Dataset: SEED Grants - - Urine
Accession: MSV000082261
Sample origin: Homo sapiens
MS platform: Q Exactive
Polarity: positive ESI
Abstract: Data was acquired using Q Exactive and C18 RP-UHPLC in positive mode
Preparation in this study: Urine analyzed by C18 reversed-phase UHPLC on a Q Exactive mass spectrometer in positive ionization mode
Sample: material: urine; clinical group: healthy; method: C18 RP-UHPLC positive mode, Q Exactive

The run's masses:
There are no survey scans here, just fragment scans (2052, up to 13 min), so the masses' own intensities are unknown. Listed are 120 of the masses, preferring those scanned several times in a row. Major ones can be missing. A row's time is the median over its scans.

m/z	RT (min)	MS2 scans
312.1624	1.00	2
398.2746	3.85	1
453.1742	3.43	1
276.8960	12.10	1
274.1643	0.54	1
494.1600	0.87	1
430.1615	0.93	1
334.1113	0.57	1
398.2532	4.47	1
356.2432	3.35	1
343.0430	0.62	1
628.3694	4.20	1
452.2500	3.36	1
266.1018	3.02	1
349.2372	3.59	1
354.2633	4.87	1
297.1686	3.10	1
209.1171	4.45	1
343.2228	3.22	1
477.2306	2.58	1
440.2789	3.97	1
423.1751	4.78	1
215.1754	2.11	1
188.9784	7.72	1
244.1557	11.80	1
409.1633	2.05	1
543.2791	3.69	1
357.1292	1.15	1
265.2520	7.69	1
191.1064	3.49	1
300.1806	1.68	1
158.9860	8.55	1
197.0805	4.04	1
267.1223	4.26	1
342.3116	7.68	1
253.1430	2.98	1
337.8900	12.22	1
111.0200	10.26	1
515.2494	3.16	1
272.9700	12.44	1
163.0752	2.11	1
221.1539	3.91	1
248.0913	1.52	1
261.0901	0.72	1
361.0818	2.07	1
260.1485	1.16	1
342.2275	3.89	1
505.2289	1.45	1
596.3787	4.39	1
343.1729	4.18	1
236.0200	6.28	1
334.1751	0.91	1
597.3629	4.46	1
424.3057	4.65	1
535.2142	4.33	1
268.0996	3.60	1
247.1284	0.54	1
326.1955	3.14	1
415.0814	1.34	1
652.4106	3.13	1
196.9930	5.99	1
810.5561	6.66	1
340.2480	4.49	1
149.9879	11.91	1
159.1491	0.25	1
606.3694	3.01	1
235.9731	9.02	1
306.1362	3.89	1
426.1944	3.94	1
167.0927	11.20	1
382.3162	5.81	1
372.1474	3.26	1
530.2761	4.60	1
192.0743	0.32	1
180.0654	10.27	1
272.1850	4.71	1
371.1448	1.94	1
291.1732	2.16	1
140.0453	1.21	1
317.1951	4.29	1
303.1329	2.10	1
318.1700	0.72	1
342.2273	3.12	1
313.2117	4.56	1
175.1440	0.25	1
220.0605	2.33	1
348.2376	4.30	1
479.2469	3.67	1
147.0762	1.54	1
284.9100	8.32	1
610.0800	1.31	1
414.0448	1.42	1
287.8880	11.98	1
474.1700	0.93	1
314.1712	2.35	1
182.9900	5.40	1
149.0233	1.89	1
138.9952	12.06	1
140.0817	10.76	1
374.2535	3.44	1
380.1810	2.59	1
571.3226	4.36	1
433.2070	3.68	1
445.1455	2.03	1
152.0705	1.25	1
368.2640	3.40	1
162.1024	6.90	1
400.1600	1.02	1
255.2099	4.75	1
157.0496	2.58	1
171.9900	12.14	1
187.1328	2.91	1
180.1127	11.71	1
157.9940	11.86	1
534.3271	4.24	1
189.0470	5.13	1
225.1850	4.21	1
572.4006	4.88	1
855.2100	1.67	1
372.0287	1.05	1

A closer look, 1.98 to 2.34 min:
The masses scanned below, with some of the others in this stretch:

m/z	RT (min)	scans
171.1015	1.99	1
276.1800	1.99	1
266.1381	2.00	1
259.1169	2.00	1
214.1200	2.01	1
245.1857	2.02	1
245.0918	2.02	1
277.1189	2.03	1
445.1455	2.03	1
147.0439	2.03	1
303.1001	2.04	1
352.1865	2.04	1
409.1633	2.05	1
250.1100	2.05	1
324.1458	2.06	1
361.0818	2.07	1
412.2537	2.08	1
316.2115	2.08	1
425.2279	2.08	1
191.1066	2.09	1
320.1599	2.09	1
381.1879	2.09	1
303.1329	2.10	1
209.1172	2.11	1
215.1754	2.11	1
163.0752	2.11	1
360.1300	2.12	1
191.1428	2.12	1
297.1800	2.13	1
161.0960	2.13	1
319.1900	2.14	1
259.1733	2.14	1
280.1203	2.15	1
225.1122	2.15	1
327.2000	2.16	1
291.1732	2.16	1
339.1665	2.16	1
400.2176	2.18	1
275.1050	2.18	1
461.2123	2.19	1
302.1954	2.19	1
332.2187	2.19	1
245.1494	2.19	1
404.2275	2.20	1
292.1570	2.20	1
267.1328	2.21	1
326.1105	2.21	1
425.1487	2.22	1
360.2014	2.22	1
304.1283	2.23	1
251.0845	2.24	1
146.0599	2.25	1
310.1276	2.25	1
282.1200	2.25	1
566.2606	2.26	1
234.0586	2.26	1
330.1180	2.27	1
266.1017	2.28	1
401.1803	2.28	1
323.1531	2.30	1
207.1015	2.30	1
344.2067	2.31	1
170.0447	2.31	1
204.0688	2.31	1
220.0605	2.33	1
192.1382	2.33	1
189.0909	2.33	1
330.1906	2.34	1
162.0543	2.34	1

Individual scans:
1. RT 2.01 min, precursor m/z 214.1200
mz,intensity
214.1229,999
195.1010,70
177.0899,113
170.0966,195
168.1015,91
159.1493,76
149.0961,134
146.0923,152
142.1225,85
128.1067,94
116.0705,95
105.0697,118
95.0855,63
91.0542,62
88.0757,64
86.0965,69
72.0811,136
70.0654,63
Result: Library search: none. No confident formula. Small ions: 170.0966 C12H12N+, 149.0961 C10H13O+, 146.0923 C5H12N3O2+, 105.0697 C8H9+, 72.0811 C4H10N+.

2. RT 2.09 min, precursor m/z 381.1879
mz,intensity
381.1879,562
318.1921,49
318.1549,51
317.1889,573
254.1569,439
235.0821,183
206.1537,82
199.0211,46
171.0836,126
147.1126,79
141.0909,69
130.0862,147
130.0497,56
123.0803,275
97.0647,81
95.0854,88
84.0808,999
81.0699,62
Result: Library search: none. Candidate ion formulas, none certain: C16H33N2O4S2+, score 0.11. Small ions: 130.0862 C6H12NO2+, 123.0803 C8H11O+, 97.0647 C6H9O+, 95.0854 C7H11+, 84.0808 C5H10N+. Often a marker: 84.0808 (lysine or pipecolate immonium); isomers are possible.

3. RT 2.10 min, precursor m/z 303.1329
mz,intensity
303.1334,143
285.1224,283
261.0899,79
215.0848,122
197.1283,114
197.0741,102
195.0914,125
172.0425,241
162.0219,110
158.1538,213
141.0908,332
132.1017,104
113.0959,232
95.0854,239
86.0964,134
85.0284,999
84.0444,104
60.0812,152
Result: Tentative composition C16H19N2O4+. Another ion of the same compound would help confirm this. (p = 0.76)

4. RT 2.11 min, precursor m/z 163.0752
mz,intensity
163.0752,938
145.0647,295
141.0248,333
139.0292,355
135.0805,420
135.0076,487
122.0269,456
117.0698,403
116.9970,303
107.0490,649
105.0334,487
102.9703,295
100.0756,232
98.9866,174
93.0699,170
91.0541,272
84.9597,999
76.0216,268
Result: Assigned ions: 145.0647 C10H9O+, 135.0805 C9H11O+, 117.0698 C9H9+, 107.0490 C7H7O+, 105.0334 C7H5O+, 91.0541 C7H7+. Ion formula C10H11O2+; adduct and structure open.

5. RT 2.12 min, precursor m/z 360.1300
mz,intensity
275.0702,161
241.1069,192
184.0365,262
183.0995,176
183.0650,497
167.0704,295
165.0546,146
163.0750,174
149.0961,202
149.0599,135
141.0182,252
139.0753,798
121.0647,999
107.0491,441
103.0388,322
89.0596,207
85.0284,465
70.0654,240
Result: Assigned ions: 183.0650 C9H11O4+, 139.0753 C8H11O2+, 121.0647 C8H9O+, 107.0491 C7H7O+, 103.0388 C4H7O3+, 85.0284 C4H5O2+. Tentative composition C15H22NO9+. (p = 0.78) Class: Organooxygen compounds.

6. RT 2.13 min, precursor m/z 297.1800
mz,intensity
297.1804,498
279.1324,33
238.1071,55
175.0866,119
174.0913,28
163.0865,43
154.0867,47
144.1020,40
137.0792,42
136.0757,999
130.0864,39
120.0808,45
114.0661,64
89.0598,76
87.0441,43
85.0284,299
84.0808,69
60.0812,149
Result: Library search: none. Candidate ion formulas, none certain: C15H25N2O4+, score 0.32. Small ions: 136.0757 C8H10NO+, 89.0598 C4H9O2+, 85.0284 C4H5O2+, 84.0808 C5H10N+, 60.0812 C3H10N+. Often a marker: 136.0757 (tyrosine immonium), 85.0284 (the acylcarnitine marker); isomers are possible.

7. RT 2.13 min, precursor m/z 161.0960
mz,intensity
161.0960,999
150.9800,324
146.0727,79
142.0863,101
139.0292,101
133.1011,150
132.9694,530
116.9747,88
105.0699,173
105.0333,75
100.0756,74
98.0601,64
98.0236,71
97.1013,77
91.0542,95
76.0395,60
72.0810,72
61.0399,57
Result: Fragments: 133.1011 C10H13+, 105.0699 C8H9+, 105.0333 C7H5O+, 91.0542 C7H7+. Tentative composition C11H13O+.

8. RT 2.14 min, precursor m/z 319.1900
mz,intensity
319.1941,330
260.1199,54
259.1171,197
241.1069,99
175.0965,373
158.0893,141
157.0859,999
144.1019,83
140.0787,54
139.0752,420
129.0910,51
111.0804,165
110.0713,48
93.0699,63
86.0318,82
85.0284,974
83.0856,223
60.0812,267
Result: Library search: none. No confident formula. Small ions: 157.0859 C8H13O3+, 111.0804 C7H11O+, 85.0284 C4H5O2+, 83.0856 C6H11+, 60.0812 C3H10N+. Often a marker: 85.0284 (the acylcarnitine marker); isomers are possible.

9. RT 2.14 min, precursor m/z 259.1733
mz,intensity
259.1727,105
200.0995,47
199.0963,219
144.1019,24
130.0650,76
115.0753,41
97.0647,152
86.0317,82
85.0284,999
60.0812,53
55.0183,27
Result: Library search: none. No confident formula. Small ions: 97.0647 C6H9O+, 85.0284 C4H5O2+, 60.0812 C3H10N+. Often a marker: 85.0284 (the acylcarnitine marker); isomers are possible.

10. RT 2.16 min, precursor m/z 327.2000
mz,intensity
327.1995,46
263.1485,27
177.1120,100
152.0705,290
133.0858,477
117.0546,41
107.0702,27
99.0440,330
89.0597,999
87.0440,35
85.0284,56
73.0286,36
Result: Peaks explained: 177.1120 C8H17O4+, 133.0858 C6H13O3+, 117.0546 C5H9O3+, 99.0440 C5H7O2+, 89.0597 C4H9O2+, 85.0284 C4H5O2+. [M+H]+ of C14H30O8, probably heptaethylene glycol, OCCOCCOCCOCCOCCOCCOCCO. (p = 0.79). Class: Organooxygen compounds.
Structure candidates for C14H30O8 [M+H]+, most likely first:
heptaethylene glycol, OCCOCCOCCOCCOCCOCCOCCO 0.79
none of these 0.21

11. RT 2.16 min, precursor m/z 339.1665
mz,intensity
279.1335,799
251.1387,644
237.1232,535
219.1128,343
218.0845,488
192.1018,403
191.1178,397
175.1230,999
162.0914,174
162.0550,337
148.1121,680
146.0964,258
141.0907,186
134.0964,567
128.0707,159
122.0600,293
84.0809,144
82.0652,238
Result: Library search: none. Candidate ion formulas, none certain: C15H23N4O5+, score 0.15. Small ions: 148.1121 C10H14N+, 146.0964 C10H12N+, 134.0964 C9H12N+, 122.0600 C7H8NO+, 82.0652 C5H8N+.

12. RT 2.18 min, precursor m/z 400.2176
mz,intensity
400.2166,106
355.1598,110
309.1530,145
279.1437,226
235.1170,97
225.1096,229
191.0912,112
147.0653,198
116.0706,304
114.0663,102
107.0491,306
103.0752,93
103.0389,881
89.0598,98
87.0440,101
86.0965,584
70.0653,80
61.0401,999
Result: Reads as magnesium adduct ion (MgC18H34NO7+). (p = 0.54)

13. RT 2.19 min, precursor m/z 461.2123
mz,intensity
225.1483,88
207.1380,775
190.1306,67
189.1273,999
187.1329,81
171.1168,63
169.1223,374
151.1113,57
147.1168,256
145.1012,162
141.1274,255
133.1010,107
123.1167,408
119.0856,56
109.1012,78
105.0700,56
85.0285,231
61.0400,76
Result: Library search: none. Candidate ion formulas, none certain: C20H33N2O10+, score 0.60. If C20H33N2O10+: assigned product ions: 207.1380 C13H19O2+, 189.1273 C13H17O+, 123.1167 C9H15+.

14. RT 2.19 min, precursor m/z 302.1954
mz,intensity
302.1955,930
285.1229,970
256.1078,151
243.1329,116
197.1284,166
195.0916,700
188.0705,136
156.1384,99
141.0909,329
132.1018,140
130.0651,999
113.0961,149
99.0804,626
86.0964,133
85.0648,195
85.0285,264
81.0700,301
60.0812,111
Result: Peaks explained: 141.0909 C8H13O2+, 130.0651 C9H8N+, 99.0804 C6H11O+, 85.0648 C5H9O+, 85.0285 C4H5O2+, 81.0700 C6H9+. Tentative composition C15H28NO5+. (p = 0.59)

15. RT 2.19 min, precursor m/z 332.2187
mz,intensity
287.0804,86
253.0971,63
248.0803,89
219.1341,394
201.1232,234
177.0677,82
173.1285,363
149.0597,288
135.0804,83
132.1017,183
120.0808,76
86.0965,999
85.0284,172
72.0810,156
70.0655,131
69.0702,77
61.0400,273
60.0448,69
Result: C15H30N3O5+; most likely C15H29N3O5 as [M+H]+. No structure assigned. This scan alone may not settle the call. (p = 0.88).
Structure candidates for C15H29N3O5 [M+H]+, most likely first:
Ile-Ser-Ile, CCC(C)C(N)C(=O)NC(CO)C(=O)NC(C(=O)O)C(C)CC 0.09
Leu-Ser-Leu, CC(C)CC(N)C(=O)NC(CO)C(=O)NC(CC(C)C)C(=O)O 0.05
Ile-Ser-Leu, CCC(C)C(N)C(=O)NC(CO)C(=O)NC(CC(C)C)C(=O)O 0.04
Leu-Ser-Ile, CCC(C)C(NC(=O)C(CO)NC(=O)C(N)CC(C)C)C(=O)O 0.03
none of these 0.79

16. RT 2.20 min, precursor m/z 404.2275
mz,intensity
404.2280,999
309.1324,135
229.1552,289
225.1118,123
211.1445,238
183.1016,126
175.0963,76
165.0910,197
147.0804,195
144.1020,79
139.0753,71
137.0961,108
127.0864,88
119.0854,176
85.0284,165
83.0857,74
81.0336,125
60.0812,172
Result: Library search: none. No confident formula. Small ions: 137.0961 C9H13O+, 119.0854 C9H11+, 85.0284 C4H5O2+, 81.0336 C5H5O+, 60.0812 C3H10N+. Often a marker: 85.0284 (the acylcarnitine marker); isomers are possible.

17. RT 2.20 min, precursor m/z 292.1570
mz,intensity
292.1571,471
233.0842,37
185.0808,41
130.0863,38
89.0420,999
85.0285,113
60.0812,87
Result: Tentative composition C13H26NO4S+. This scan alone may not settle the call. (p = 0.77)

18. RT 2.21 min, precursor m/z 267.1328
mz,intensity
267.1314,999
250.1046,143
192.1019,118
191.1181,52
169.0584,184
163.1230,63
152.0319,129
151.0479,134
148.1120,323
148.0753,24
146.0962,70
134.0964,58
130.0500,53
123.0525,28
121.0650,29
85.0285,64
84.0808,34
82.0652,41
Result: Assigned product ions: 250.1046 C11H17NNaO4+, 169.0584 C5H10N2NaO3+, 148.1120 C10H14N+. [M+Na]+ of C11H20N2O4; probably hexanoylglutamine, CCCCCC(=O)NC(CCC(N)=O)C(=O)O or a near isomer. (p = 0.77). Class: Carboxylic acids and derivatives.
Structure candidates for C11H20N2O4 [M+Na]+, most likely first:
hexanoylglutamine, CCCCCC(=O)NC(CCC(N)=O)C(=O)O 0.13
none of these 0.87

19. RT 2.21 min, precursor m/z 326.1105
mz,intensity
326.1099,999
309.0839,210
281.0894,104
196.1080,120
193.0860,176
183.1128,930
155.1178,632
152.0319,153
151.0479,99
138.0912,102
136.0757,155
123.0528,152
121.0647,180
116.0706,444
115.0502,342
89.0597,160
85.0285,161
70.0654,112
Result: Assigned product ions: 309.0839 C15H14N2NaO4+, 193.0860 C11H13O3+, 183.1128 C9H15N2O2+, 121.0647 C8H9O+, 116.0706 C5H10NO2+, 115.0502 C4H7N2O2+. Tentative composition C15H17N3NaO4+. (p = 0.56).
Structure candidates for C15H17N3O4 [M+Na]+, most likely first:
indol-3-ylacetylglutamine, NC(=O)CCC(NC(=O)Cc1c[nH]c2ccccc12)C(=O)O 0.35
none of these 0.65

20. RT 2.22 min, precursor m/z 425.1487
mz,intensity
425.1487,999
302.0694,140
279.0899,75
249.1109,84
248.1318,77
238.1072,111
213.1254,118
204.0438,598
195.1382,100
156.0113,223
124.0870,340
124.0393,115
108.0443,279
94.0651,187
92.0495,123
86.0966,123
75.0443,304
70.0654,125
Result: Peaks explained: 124.0870 C6H10N3+, 108.0443 C6H6NO+, 75.0443 C3H7O2+. C18H25N4O6S+; most likely C18H24N4O6S as [M+H]+. No structure assigned. (p = 0.89).
Structure candidates for C18H24N4O6S [M+H]+, most likely first:
Cc1cc(C)nc(NS(=O)(=O)c2ccc(NC3OC(C)C(O)C(O)C3O)cc2)n1 (in silico) 0.21
none of these 0.79

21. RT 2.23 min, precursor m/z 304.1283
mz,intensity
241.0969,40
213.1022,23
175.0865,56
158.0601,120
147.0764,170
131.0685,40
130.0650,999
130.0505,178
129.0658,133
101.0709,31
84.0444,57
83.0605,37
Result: Fragment formulas: 147.0764 C5H11N2O3+, 130.0650 C9H8N+, 130.0505 C5H8NO3+, 129.0658 C5H9N2O2+. [M+H]+ of C15H17N3O4, probably indol-3-ylacetylglutamine, NC(=O)CCC(NC(=O)Cc1c[nH]c2ccccc12)C(=O)O. (p = 0.72). Class: Carboxylic acids and derivatives.
Structure candidates for C15H17N3O4 [M+H]+, most likely first:
indol-3-ylacetylglutamine, NC(=O)CCC(NC(=O)Cc1c[nH]c2ccccc12)C(=O)O 0.72
none of these 0.28

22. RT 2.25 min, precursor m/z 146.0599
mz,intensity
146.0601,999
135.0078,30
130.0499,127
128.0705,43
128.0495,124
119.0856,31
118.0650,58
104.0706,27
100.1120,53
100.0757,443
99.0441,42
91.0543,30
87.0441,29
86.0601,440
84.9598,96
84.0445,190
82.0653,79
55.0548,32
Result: Assigned ions: 128.0495 C9H6N+, 118.0650 C8H8N+, 91.0543 C7H7+. Ion formula C9H8NO+; adduct and structure open.

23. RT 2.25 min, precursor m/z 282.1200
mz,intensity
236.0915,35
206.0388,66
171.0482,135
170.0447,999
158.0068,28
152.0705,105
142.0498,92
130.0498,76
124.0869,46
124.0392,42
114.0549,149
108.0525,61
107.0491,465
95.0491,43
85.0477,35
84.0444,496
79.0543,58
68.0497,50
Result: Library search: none. No confident formula. Small ions: 152.0705 C8H10NO2+, 130.0498 C5H8NO3+, 114.0549 C5H8NO2+, 107.0491 C7H7O+, 84.0444 C4H6NO+. Often a marker: 84.0444 (glutamate or glutamine fragment); isomers are possible.

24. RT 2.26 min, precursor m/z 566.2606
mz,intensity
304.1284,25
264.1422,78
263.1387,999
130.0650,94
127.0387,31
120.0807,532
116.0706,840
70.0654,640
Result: Fragments: 263.1387 C14H19N2O3+, 130.0650 C9H8N+, 120.0807 C8H10N+, 116.0706 C5H10NO2+, 70.0654 C4H8N+. Tentative composition C29H36N5O7+. (p = 0.77)

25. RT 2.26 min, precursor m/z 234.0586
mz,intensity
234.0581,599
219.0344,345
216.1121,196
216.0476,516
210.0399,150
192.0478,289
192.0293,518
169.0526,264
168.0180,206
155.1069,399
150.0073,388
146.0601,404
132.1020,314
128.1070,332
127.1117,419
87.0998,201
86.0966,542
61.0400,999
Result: Ion formula C12H12NO2S+; adduct and structure open. This scan alone may not settle the call. Much of the strong signal is not assigned to this ion.

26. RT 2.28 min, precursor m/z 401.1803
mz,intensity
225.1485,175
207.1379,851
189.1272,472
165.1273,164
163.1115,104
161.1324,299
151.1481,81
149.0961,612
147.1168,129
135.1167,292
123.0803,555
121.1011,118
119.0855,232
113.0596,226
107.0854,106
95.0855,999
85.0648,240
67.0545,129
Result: Fragment formulas: 207.1379 C13H19O2+, 189.1272 C13H17O+, 161.1324 C12H17+, 149.0961 C10H13O+, 123.0803 C8H11O+, 95.0855 C7H11+. C19H29O9+; most likely C19H28O9 as [M+H]+. No structure assigned. (p = 0.85)

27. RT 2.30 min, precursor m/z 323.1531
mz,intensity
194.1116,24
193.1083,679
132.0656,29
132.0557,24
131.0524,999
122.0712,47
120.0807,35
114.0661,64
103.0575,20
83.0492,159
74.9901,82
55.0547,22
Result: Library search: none. Candidate ion formulas, none certain: C15H23N4O2S+, score 0.64. The first would be C15H22N4O2S as [M+H]+. If C15H23N4O2S+: assigned product ions: 193.1083 C9H13N4O+, 131.0524 C6H11OS+, 122.0712 C6H8N3+, 114.0661 C4H8N3O+, 83.0492 C5H7O+, 74.9901 C2H3OS+.

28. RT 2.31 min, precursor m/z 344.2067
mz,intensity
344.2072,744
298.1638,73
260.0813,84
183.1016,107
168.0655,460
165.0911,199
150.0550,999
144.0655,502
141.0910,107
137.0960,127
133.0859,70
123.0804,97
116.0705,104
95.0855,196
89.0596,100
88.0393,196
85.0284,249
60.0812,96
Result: Assigned ions: 168.0655 C8H10NO3+, 165.0911 C10H13O2+, 150.0550 C8H8NO2+, 144.0655 C6H10NO3+, 88.0393 C3H6NO2+, 85.0284 C4H5O2+. Tentatively the lipid CAR 10:2;O2 (C17H29NO6, [M+H]+). (p = 0.70)

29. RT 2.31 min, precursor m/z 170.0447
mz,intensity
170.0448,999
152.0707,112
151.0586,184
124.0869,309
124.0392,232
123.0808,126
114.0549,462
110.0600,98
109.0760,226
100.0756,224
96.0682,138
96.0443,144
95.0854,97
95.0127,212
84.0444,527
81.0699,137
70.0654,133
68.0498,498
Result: Assigned product ions: 114.0549 C5H8NO2+, 84.0444 C4H6NO+, 68.0498 C4H6N+. Ion formula C7H8NO4+; adduct and structure open.

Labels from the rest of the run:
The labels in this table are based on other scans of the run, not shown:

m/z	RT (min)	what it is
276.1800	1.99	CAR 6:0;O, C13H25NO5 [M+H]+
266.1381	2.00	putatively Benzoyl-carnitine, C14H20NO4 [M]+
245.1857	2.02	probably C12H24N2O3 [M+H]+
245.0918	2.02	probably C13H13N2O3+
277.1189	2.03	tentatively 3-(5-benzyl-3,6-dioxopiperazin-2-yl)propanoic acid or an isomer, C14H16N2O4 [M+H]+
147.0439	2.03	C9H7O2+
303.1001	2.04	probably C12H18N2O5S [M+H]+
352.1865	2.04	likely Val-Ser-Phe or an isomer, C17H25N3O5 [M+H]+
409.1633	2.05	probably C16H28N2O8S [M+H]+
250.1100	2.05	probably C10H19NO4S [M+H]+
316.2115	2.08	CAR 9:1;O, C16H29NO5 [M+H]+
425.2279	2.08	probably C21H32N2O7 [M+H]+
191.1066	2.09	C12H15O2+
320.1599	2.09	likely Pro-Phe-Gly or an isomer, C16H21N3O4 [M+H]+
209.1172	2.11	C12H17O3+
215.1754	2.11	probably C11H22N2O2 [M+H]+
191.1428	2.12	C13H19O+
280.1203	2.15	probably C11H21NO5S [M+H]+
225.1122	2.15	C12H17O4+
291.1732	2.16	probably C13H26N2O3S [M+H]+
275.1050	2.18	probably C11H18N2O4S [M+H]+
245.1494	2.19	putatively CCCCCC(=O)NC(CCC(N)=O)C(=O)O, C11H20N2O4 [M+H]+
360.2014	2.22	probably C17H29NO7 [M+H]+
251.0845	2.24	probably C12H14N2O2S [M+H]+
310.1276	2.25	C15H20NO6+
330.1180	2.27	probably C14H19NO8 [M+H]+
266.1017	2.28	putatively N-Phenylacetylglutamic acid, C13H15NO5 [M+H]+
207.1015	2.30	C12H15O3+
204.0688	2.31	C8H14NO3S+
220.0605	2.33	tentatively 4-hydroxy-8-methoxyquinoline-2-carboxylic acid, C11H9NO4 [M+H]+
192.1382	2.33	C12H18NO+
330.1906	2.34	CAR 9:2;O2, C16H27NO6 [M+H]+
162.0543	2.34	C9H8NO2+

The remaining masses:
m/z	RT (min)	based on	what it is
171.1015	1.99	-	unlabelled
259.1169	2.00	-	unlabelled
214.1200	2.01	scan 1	unlabelled
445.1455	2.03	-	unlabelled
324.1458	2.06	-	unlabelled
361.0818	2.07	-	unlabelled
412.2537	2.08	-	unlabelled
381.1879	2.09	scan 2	unlabelled
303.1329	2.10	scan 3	tentatively C16H19N2O4+
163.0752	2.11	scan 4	probably C10H11O2+
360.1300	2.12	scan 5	tentatively C15H22NO9+
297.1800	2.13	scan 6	unlabelled
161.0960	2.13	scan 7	tentatively C11H13O+
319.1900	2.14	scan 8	unlabelled
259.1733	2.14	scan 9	unlabelled
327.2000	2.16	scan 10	likely heptaethylene glycol, C14H30O8 [M+H]+, usually a lab contaminant
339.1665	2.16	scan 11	unlabelled
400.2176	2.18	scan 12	probably a magnesium adduct ion
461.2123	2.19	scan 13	unlabelled
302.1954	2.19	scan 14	tentatively C15H28NO5+
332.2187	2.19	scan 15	probably C15H29N3O5 [M+H]+
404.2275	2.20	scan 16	unlabelled
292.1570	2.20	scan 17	tentatively C13H26NO4S+
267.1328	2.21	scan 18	likely hexanoylglutamine or an isomer, C11H20N2O4 [M+Na]+
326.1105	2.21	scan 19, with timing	probably [M+Na]+ of the molecule that gives 304.1283 (likely indol-3-ylacetylglutamine)
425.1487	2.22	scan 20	probably C18H24N4O6S [M+H]+
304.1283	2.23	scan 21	likely indol-3-ylacetylglutamine, C15H17N3O4 [M+H]+
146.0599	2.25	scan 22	probably C9H8NO+
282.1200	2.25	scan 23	unlabelled
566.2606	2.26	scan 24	tentatively C29H36N5O7+
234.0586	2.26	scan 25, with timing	probably [M+H-NH3]+ of the molecule that gives 251.0845 (C12H14N2O2S)
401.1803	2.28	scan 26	probably C19H28O9 [M+H]+
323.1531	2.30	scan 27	unlabelled
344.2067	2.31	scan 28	tentatively CAR 10:2;O2, C17H29NO6 [M+H]+
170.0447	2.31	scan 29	probably C7H8NO4+
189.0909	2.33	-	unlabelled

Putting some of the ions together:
- At 2.23 min, 2 masses probably come from one molecule, likely indol-3-ylacetylglutamine (C15H17N3O4): 304.1283 [M+H]+ and 326.1105 [M+Na]+.
- At 2.24 min, 2 masses probably come from one molecule, C12H14N2O2S: 251.0845 [M+H]+ and 234.0586 [M+H-NH3]+.